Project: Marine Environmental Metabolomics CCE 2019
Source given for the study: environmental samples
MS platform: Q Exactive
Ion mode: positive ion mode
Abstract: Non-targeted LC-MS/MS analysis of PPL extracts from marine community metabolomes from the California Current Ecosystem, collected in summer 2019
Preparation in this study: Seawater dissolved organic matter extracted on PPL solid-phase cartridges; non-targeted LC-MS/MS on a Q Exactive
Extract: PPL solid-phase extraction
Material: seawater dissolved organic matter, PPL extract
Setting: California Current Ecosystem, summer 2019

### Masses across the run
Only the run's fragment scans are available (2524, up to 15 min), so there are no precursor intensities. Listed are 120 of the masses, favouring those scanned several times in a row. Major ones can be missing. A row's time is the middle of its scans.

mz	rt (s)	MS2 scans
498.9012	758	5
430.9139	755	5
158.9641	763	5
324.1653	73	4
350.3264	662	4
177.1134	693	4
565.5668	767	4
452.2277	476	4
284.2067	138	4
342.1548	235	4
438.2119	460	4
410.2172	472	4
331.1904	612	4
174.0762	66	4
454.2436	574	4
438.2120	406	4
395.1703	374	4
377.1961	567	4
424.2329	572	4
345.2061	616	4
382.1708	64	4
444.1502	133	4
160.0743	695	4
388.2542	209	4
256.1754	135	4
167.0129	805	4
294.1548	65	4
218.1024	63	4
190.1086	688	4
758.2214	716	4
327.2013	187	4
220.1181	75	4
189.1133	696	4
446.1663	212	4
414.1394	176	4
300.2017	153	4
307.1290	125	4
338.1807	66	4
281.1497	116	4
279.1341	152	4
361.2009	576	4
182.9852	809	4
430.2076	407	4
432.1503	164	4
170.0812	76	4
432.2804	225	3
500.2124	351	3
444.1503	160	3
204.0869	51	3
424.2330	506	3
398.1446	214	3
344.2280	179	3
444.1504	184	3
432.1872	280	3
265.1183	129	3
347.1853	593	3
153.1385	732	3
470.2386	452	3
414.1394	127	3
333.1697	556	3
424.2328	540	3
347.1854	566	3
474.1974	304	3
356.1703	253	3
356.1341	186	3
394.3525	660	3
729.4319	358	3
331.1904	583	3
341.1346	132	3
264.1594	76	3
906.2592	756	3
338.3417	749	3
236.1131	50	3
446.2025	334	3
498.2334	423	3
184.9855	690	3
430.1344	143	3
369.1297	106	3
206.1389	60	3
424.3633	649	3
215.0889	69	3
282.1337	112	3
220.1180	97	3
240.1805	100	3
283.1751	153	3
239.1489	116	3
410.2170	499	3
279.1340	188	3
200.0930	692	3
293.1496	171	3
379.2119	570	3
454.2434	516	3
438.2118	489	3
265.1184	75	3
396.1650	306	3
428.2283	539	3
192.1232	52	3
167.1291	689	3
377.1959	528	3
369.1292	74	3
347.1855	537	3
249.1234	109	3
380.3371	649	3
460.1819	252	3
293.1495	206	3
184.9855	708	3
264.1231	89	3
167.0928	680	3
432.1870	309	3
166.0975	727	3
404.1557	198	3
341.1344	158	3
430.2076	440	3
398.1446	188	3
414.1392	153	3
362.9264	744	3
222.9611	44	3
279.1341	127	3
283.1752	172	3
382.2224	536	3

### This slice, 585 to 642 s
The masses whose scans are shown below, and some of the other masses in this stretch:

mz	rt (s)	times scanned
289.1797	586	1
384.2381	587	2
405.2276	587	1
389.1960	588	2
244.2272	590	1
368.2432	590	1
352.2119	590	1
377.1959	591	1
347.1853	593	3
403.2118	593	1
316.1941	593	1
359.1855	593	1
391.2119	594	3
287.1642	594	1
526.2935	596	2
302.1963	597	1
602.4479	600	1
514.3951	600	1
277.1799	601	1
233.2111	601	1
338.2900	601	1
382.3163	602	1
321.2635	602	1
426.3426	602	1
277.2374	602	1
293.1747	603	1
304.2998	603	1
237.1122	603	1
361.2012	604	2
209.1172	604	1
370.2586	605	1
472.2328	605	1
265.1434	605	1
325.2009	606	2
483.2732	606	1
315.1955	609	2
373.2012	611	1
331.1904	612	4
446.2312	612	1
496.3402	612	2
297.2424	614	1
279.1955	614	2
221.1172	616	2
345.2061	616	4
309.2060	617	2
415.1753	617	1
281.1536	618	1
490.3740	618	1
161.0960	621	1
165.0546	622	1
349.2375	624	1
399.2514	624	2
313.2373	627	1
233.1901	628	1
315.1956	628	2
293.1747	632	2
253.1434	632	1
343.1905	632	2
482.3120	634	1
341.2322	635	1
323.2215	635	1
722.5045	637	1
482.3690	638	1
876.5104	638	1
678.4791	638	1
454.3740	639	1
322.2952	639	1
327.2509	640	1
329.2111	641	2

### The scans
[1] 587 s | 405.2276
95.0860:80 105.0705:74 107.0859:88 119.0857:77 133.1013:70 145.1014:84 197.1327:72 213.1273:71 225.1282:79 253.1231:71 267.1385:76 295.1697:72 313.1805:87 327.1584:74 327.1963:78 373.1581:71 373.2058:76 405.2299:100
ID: Composition C23H33O6+; not identified further. This scan alone may not settle the call.
Fragment ions:
- 95.0860 = C7H11+
- 105.0705 = C8H9+
- 107.0859 = C8H11+
- 119.0857 = C9H11+
- 133.1013 = C10H13+
- 145.1014 = C11H13+
- 197.1327 = C15H17+
- 213.1273 = C15H17O+
- 225.1282 = C16H17O+
- 295.1697 = C20H23O2+
- 313.1805 = C20H25O3+ (C3H8O3 lost)
- 327.1963 = C21H27O3+ (C2H6O3 lost)
- 405.2299 = C23H33O6+ (precursor)

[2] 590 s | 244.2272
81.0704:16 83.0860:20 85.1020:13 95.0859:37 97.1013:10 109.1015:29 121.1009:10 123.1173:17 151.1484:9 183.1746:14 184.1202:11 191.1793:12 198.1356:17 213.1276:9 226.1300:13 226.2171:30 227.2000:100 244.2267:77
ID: Composition C14H30NO2+; not identified further. Likely class: Organonitrogen compounds.
Fragment ions:
- 81.0704 = C6H9+
- 83.0860 = C6H11+
- 85.1020 = C6H13+
- 95.0859 = C7H11+
- 97.1013 = C7H13+
- 109.1015 = C8H13+
- 121.1009 = C9H13+
- 123.1173 = C9H15+
- 151.1484 = C11H19+
- 183.1746 = C12H23O+ (C2H7NO lost)
- 191.1793 = C14H23+ (2 H2O + NH3 lost)
- 226.2171 = C14H28NO+ (H2O lost)
- 244.2267 = C14H30NO2+ (precursor)

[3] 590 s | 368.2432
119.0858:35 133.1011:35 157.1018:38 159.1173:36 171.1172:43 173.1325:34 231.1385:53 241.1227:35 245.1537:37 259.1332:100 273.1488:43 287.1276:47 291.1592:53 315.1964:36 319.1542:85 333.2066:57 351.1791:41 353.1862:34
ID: C20H34NO5+; most likely C20H30O5 as [M+NH4]+. No structure assigned.
Fragment ions:
- 119.0858 = C9H11+
- 133.1011 = C10H13+
- 157.1018 = C12H13+
- 159.1173 = C12H15+
- 171.1172 = C13H15+
- 173.1325 = C13H17+
- 273.1488 = C17H21O3+
- 291.1592 = C17H23O4+
- 315.1964 = C20H27O3+ (2 H2O + NH3 lost)
- 333.2066 = C20H29O4+ (H2O + NH3 lost)

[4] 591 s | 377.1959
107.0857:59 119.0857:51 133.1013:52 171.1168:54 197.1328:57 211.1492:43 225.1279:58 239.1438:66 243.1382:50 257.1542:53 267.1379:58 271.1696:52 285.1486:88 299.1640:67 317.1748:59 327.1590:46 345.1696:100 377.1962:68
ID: C21H29O6+; most likely C21H28O6 as [M+H]+. No structure assigned. Likely class: Prenol lipids.
Fragment ions:
- 107.0857 = C8H11+
- 119.0857 = C9H11+
- 133.1013 = C10H13+
- 171.1168 = C13H15+
- 197.1328 = C15H17+
- 211.1492 = C16H19+
- 225.1279 = C16H17O+
- 239.1438 = C17H19O+
- 243.1382 = C16H19O2+
- 257.1542 = C17H21O2+
- 271.1696 = C18H23O2+
- 285.1486 = C18H21O3+ (C3H8O3 lost)
- 377.1962 = C21H29O6+ (precursor)

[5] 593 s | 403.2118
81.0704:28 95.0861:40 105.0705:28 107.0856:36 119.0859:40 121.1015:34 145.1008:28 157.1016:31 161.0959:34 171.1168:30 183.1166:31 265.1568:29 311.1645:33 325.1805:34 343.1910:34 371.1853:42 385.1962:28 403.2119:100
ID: Composition C23H31O6+; not identified further.
Fragment ions:
- 81.0704 = C6H9+
- 95.0861 = C7H11+
- 105.0705 = C8H9+
- 107.0856 = C8H11+
- 119.0859 = C9H11+
- 121.1015 = C9H13+
- 145.1008 = C11H13+
- 157.1016 = C12H13+
- 161.0959 = C11H13O+
- 171.1168 = C13H15+
- 183.1166 = C14H15+
- 311.1645 = C20H23O3+ (C3H8O3 lost)
- 325.1805 = C21H25O3+ (C2H6O3 lost)
- 343.1910 = C21H27O4+ (C2H4O2 lost)
- 403.2119 = C23H31O6+ (precursor)

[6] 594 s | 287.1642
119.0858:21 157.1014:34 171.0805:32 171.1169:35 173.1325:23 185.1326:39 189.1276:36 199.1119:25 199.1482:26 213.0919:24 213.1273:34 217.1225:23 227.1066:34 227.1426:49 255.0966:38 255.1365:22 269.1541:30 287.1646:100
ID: Composition C18H23O3+; not identified further.
Fragment ions:
- 119.0858 = C9H11+
- 157.1014 = C12H13+
- 171.0805 = C12H11O+
- 171.1169 = C13H15+
- 173.1325 = C13H17+
- 185.1326 = C14H17+
- 189.1276 = C13H17O+ (C5H6O2 lost)
- 199.1119 = C14H15O+ (C4H8O2 lost)
- 199.1482 = C15H19+ (C3H4O3 lost)
- 213.0919 = C14H13O2+ (C4H10O lost)
- 213.1273 = C15H17O+ (C3H6O2 lost)
- 217.1225 = C14H17O2+ (C4H6O lost)
- 227.1066 = C15H15O2+ (C3H8O lost)
- 269.1541 = C18H21O2+ (H2O lost)
- 287.1646 = C18H23O3+ (precursor)

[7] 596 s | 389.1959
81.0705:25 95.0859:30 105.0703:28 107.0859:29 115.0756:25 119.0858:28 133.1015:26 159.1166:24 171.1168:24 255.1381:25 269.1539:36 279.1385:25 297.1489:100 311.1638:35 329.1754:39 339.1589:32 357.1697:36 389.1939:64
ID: Precursor loses CH4O to 357.1697, C2H4O2 to 329.1754. Fragments with one fitting formula: 133.1015 C10H13+, 119.0858 C9H11+, 115.0756 C6H11O2+, 107.0859 C8H11+, 105.0703 C8H9+, 95.0859 C7H11+, 81.0705 C6H9+.

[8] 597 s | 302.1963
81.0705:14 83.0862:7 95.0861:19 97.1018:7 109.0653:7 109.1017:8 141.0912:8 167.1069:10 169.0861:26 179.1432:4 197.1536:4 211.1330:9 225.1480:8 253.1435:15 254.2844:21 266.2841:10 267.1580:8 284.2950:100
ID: C15H28NO5+; most likely C15H24O5 as [M+NH4]+. No structure assigned.

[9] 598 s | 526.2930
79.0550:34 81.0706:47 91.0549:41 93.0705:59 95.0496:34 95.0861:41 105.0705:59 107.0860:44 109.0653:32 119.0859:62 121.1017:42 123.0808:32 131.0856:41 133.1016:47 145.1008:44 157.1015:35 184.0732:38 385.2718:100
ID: Composition C27H45NO7P+; not identified further.
Fragment ions:
- 79.0550 = C6H7+
- 81.0706 = C6H9+
- 91.0549 = C7H7+
- 93.0705 = C7H9+
- 95.0496 = C6H7O+
- 95.0861 = C7H11+
- 105.0705 = C8H9+
- 107.0860 = C8H11+
- 109.0653 = C7H9O+
- 119.0859 = C9H11+
- 121.1017 = C9H13+
- 123.0808 = C8H11O+
- 131.0856 = C10H11+
- 133.1016 = C10H13+
- 145.1008 = C11H13+
- 157.1015 = C12H13+
- 184.0732 = C5H15NO4P+

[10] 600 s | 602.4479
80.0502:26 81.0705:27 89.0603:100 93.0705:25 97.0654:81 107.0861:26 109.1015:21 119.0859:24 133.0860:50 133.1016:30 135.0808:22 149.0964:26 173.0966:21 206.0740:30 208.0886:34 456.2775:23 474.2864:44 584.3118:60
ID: Composition C29H64NO11+; not identified further. Likely class: Organooxygen compounds. This scan alone may not settle the call.
Fragment ions:
- 81.0705 = C6H9+
- 89.0603 = C4H9O2+
- 93.0705 = C7H9+
- 97.0654 = C6H9O+
- 107.0861 = C8H11+
- 109.1015 = C8H13+
- 119.0859 = C9H11+
- 133.0860 = C6H13O3+
- 133.1016 = C10H13+
- 135.0808 = C9H11O+
- 149.0964 = C10H13O+
- 173.0966 = C12H13O+
- 208.0886 = C15H12O+•

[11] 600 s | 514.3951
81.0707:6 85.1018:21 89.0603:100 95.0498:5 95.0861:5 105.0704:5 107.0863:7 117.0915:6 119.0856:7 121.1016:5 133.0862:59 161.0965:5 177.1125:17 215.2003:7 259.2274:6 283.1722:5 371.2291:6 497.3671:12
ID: Tentatively CCCCCCCCCOCCOCCOCCOCCOCCOCCOCCOCCO or a related isomer (C25H52O9, [M+NH4]+). Likely class: Organooxygen compounds.
Fragment ions:
- 81.0707 = C6H9+
- 85.1018 = C6H13+
- 89.0603 = C4H9O2+
- 95.0498 = C6H7O+
- 95.0861 = C7H11+
- 105.0704 = C8H9+
- 107.0863 = C8H11+
- 117.0915 = C6H13O2+
- 119.0856 = C9H11+
- 121.1016 = C9H13+
- 133.0862 = C6H13O3+
- 161.0965 = C11H13O+
- 177.1125 = C8H17O4+
- 215.2003 = C13H27O2+
- 259.2274 = C15H31O3+
- 371.2291 = C16H35O9+
Candidates for C25H52O9 [M+NH4]+, with the chance of each:
- CCCCCCCCCOCCOCCOCCOCCOCCOCCOCCOCCO: 0.27
- something else: 0.73

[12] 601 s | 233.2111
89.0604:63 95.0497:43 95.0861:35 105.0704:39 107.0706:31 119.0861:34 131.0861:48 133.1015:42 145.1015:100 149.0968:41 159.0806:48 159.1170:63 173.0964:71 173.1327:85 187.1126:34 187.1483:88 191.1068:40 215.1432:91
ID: Tentative composition C13H29O3+. Much of the strong signal is not assigned to this ion.

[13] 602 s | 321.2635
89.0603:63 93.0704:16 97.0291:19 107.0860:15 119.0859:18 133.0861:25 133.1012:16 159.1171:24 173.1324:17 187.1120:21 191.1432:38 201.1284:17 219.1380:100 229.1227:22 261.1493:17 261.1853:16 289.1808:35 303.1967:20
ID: Composition C17H37O5+; not identified further. This scan alone may not settle the call.

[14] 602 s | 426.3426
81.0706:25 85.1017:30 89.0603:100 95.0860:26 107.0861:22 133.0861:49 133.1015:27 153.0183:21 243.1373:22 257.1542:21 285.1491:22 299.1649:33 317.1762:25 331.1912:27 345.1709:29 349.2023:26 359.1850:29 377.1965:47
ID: Tentatively CCCCCCCCCOCCOCCOCCOCCOCCOCCO or a related isomer (C21H44O7, [M+NH4]+). Likely class: Organooxygen compounds.
Fragment ions:
- 81.0706 = C6H9+
- 85.1017 = C6H13+
- 89.0603 = C4H9O2+
- 95.0860 = C7H11+
- 107.0861 = C8H11+
- 133.0861 = C6H13O3+
- 133.1015 = C10H13+
Candidates for C21H44O7 [M+NH4]+, with the chance of each:
- CCCCCCCCCOCCOCCOCCOCCOCCOCCO: 0.22
- something else: 0.78

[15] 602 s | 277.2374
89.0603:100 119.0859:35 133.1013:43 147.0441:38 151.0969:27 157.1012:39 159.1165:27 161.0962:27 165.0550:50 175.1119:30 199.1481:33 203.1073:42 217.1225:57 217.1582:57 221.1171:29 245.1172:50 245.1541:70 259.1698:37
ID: Composition C15H33O4+; not identified further. This scan alone may not settle the call. Much of the strong signal is not assigned to this ion.

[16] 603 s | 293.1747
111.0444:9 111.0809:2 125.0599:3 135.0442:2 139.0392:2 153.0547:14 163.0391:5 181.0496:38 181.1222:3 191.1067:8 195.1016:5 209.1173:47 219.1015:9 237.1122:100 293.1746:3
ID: C17H25O4+; most likely C17H24O4 as [M+H]+. No structure assigned.
Fragment ions:
- 111.0444 = C6H7O2+
- 153.0547 = C8H9O3+
- 163.0391 = C9H7O3+
- 181.0496 = C9H9O4+
- 191.1067 = C12H15O2+
- 195.1016 = C11H15O3+ (C6H10O lost)
- 209.1173 = C12H17O3+ (C5H8O lost)
- 219.1015 = C13H15O3+ (C4H10O lost)
- 237.1122 = C13H17O4+ (C4H8 lost)
- 293.1746 = C17H25O4+ (precursor)

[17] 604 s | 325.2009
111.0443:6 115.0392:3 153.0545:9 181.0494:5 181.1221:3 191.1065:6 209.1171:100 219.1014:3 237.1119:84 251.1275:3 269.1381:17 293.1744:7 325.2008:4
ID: C18H29O5+; most likely C18H28O5 as [M+H]+. No structure assigned.

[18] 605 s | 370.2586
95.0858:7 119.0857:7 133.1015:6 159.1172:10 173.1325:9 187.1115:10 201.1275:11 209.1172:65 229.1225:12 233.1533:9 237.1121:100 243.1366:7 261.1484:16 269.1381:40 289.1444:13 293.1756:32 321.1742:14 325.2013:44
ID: Tentative composition C20H36NO5+.

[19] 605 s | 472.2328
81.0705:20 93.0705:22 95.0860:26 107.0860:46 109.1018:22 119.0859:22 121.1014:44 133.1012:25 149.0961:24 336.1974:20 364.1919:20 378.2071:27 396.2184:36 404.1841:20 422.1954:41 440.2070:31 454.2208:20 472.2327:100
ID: Tentative composition C26H34NO7+.
Fragment ions:
- 81.0705 = C6H9+
- 93.0705 = C7H9+
- 95.0860 = C7H11+
- 107.0860 = C8H11+
- 109.1018 = C8H13+
- 119.0859 = C9H11+
- 121.1014 = C9H13+
- 133.1012 = C10H13+
- 149.0961 = C10H13O+
- 336.1974 = C22H26NO2+
- 364.1919 = C23H26NO3+
- 378.2071 = C24H28NO3+ (C2H6O4 lost)
- 396.2184 = C24H30NO4+ (C2H4O3 lost)
- 404.1841 = C22H28O7+•
- 440.2070 = C25H30NO6+ (CH4O lost)
- 472.2327 = C26H34NO7+ (precursor)

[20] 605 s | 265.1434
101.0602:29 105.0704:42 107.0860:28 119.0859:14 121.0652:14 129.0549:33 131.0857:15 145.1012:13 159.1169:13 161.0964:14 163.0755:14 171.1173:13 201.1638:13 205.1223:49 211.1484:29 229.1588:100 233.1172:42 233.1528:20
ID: Precursor loses CH4O to 233.1172, C2H4O2 to 205.1223, C6H10O4 to 119.0859. Fragments with one fitting formula: 171.1173 C13H15+, 161.0964 C11H13O+, 145.1012 C11H13+, 131.0857 C10H11+, 129.0549 C6H9O3+, 121.0652 C8H9O+, 119.0859 C9H11+, 107.0860 C8H11+, 105.0704 C8H9+, 101.0602 C5H9O2+.

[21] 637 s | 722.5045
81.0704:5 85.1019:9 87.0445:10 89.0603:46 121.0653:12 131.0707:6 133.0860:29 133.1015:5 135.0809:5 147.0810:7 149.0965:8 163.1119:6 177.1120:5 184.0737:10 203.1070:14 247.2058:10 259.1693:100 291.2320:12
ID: Tentatively CCCCCCCCCc1ccc(OCCOCCOCCOCCOCCOCCOCCOCCOCCOCCOCCO)cc1 or a related isomer (C37H68O12, [M+NH4]+). Likely class: Phenol ethers. This scan alone may not settle the call.
Fragment ions:
- 81.0704 = C6H9+
- 85.1019 = C6H13+
- 87.0445 = C4H7O2+
- 89.0603 = C4H9O2+
- 121.0653 = C8H9O+
- 131.0707 = C6H11O3+
- 133.0860 = C6H13O3+
- 133.1015 = C10H13+
- 135.0809 = C9H11O+
- 147.0810 = C10H11O+
- 149.0965 = C10H13O+
- 163.1119 = C11H15O+
- 177.1120 = C8H17O4+
- 203.1070 = C13H15O2+
- 247.2058 = C17H27O+
- 259.1693 = C17H23O2+
- 291.2320 = C19H31O2+
Candidates for C37H68O12 [M+NH4]+, with the chance of each:
- CCCCCCCCCc1ccc(OCCOCCOCCOCCOCCOCCOCCOCCOCCOCCOCCO)cc1: 0.30
- CCCCCCC(C)(C)c1ccc(OCCOCCOCCOCCOCCOCCOCCOCCOCCOCCOCCO)cc1: 0.09
- CCC(C)CCC(CC)c1ccc(OCCOCCOCCOCCOCCOCCOCCOCCOCCOCCOCCO)cc1: 0.05
- something else: 0.56

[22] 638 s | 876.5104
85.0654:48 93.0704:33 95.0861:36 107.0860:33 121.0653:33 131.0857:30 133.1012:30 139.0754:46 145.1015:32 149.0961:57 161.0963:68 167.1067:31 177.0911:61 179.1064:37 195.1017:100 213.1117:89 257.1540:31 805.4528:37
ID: Tentatively CC1=CC(C)CC2(C)CCC(O2)C23CCC(C)(CC(O2)C2OC(C)(CC2=O)C2OC4(CCCC(O4)C(C)C(=O)OC4CC(C5(O)OCCC(C)C5O)OC4C=C1)CCC2O)O3 or a related isomer (C47H70O14, [M+NH4]+).
Fragment ions:
- 85.0654 = C5H9O+
- 93.0704 = C7H9+
- 95.0861 = C7H11+
- 107.0860 = C8H11+
- 121.0653 = C8H9O+
- 131.0857 = C10H11+
- 133.1012 = C10H13+
- 139.0754 = C8H11O2+
- 145.1015 = C11H13+
- 149.0961 = C10H13O+
- 161.0963 = C11H13O+
- 167.1067 = C10H15O2+
- 177.0911 = C11H13O2+
- 179.1064 = C11H15O2+
- 195.1017 = C11H15O3+
- 257.1540 = C17H21O2+
- 805.4528 = C47H65O11+

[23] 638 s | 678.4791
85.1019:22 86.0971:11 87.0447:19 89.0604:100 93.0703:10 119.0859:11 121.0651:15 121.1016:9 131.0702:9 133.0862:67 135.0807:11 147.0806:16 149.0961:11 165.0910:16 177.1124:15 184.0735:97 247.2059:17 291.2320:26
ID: Fragments with one fitting formula: 147.0806 C10H11O+, 135.0807 C9H11O+, 133.0862 C6H13O3+, 121.1016 C9H13+, 121.0651 C8H9O+, 119.0859 C9H11+, 93.0703 C7H9+, 89.0604 C4H9O2+, 87.0447 C4H7O2+, 86.0971 C5H12N+, 85.1019 C6H13+. Possible markers: 133.0862 (polyethylene glycol unit), 89.0604 (polyethylene glycol unit).

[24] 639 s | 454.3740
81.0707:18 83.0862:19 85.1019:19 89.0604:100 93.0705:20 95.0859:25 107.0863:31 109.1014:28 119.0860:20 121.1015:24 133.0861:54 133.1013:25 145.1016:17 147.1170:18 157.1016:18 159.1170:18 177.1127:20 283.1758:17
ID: Tentatively CCCCCCCCCCCOCCOCCOCCOCCOCCOCCO or a related isomer (C23H48O7, [M+NH4]+). Likely class: Organooxygen compounds. This scan alone may not settle the call.
Fragment ions:
- 81.0707 = C6H9+
- 83.0862 = C6H11+
- 85.1019 = C6H13+
- 89.0604 = C4H9O2+
- 93.0705 = C7H9+
- 95.0859 = C7H11+
- 107.0863 = C8H11+
- 109.1014 = C8H13+
- 119.0860 = C9H11+
- 121.1015 = C9H13+
- 133.0861 = C6H13O3+
- 133.1013 = C10H13+
- 145.1016 = C11H13+
- 147.1170 = C11H15+
- 157.1016 = C12H13+
- 159.1170 = C12H15+
- 177.1127 = C8H17O4+
- 283.1758 = C12H27O7+

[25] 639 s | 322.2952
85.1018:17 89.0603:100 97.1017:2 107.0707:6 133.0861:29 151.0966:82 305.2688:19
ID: Tentatively 2-[2-(2-undecoxyethoxy)ethoxy]ethanol, CCCCCCCCCCCOCCOCCOCCO or a related isomer (C17H36O4, [M+NH4]+). Likely class: Organooxygen compounds.
Fragment ions:
- 85.1018 = C6H13+
- 107.0707 = C4H11O3+
- 151.0966 = C6H15O4+
- 305.2688 = C17H37O4+ (NH3 lost)

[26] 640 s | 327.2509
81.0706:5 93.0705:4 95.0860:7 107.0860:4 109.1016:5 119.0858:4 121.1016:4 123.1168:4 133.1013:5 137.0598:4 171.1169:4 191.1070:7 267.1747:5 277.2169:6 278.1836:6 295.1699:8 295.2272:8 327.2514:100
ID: Elutes with scan 25, and the two masses fit one molecule, C17H36O4, as [M+NH4]+ there and [M+Na]+ here. The ion is then C17H36NaO4+.

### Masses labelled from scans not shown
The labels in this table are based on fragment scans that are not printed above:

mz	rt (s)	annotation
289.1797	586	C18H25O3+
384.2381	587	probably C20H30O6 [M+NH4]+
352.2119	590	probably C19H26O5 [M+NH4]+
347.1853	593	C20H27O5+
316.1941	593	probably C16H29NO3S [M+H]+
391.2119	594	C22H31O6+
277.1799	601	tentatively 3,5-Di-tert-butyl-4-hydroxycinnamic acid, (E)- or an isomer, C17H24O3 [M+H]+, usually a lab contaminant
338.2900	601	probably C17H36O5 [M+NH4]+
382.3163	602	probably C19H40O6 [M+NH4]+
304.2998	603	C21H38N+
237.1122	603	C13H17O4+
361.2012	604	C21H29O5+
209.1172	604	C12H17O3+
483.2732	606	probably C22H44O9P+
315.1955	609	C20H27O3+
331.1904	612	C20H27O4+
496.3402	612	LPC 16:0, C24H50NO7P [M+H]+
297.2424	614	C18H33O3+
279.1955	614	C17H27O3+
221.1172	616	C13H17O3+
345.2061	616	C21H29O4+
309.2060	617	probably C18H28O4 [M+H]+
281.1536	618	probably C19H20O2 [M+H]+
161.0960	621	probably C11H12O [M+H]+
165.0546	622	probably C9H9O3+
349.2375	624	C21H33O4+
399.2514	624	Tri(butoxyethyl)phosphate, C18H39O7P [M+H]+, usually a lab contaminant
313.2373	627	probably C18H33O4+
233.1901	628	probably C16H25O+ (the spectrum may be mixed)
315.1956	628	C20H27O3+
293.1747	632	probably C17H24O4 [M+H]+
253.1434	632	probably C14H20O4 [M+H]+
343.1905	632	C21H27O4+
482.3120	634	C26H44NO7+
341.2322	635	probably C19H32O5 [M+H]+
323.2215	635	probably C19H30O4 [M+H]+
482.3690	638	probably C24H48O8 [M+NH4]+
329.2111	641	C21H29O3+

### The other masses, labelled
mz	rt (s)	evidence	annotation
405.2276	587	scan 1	probably C23H33O6+
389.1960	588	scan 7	not assigned
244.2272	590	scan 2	C14H30NO2+
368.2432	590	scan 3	probably C20H30O5 [M+NH4]+
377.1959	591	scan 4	probably C21H28O6 [M+H]+
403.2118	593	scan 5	C23H31O6+
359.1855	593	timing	probably [M+H-H2O]+ of the molecule that gives 377.1959 (C21H28O6)
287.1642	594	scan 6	C18H23O3+
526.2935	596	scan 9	C27H45NO7P+
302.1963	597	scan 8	probably C15H24O5 [M+NH4]+
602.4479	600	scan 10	probably C29H64NO11+
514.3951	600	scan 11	tentatively CCCCCCCCCOCCOCCOCCOCCOCCOCCOCCOCCO or an isomer, C25H52O9 [M+NH4]+, usually a lab contaminant
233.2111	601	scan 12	tentatively C13H29O3+ (the spectrum may be mixed)
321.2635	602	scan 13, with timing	probably [M+H]+ of the molecule that gives 338.2900 (C17H36O5)
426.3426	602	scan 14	tentatively CCCCCCCCCOCCOCCOCCOCCOCCOCCO or an isomer, C21H44O7 [M+NH4]+, usually a lab contaminant
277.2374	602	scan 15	probably C15H33O4+ (the spectrum may be mixed)
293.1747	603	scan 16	probably C17H24O4 [M+H]+
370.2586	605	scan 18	tentatively C20H36NO5+
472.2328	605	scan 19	tentatively C26H34NO7+
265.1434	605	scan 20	not assigned
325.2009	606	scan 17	probably C18H28O5 [M+H]+
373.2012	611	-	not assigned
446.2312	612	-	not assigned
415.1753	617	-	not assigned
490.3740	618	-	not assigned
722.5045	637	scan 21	tentatively CCCCCCCCCc1ccc(OCCOCCOCCOCCOCCOCCOCCOCCOCCOCCOCCO)cc1 or an isomer, C37H68O12 [M+NH4]+, usually a lab contaminant
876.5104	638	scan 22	tentatively CC1=CC(C)CC2(C)CCC(O2)C23CCC(C)(CC(O2)C2OC(C)(CC2=O)C2OC4(CCCC(O4)C(C)C(=O)OC4CC(C5(O)OCCC(C)C5O)OC4C=C1)CCC2O)O3 or an isomer, C47H70O14 [M+NH4]+
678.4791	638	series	likely a PEG-type polymer or detergent, one of a series 44.026 Da apart in neutral mass
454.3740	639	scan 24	tentatively CCCCCCCCCCCOCCOCCOCCOCCOCCOCCO or an isomer, C23H48O7 [M+NH4]+, usually a lab contaminant
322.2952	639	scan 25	tentatively 2-[2-(2-undecoxyethoxy)ethoxy]ethanol or an isomer, C17H36O4 [M+NH4]+, usually a lab contaminant
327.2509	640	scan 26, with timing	probably [M+Na]+ of the molecule that gives 322.2952 (tentatively 2-[2-(2-undecoxyethoxy)ethoxy]ethanol or an isomer), usually a lab contaminant

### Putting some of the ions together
- At 591 s, 2 masses probably come from one molecule, C21H28O6: 377.1959 [M+H]+ and 359.1855 [M+H-H2O]+.
- At 601 s, 2 masses probably come from one molecule, C17H36O5: 338.2900 [M+NH4]+ and 321.2635 [M+H]+.
- At 639 s, 2 masses probably come from one molecule, tentatively 2-[2-(2-undecoxyethoxy)ethoxy]ethanol or an isomer (C17H36O4), usually a lab contaminant: 322.2952 [M+NH4]+ and 327.2509 [M+Na]+.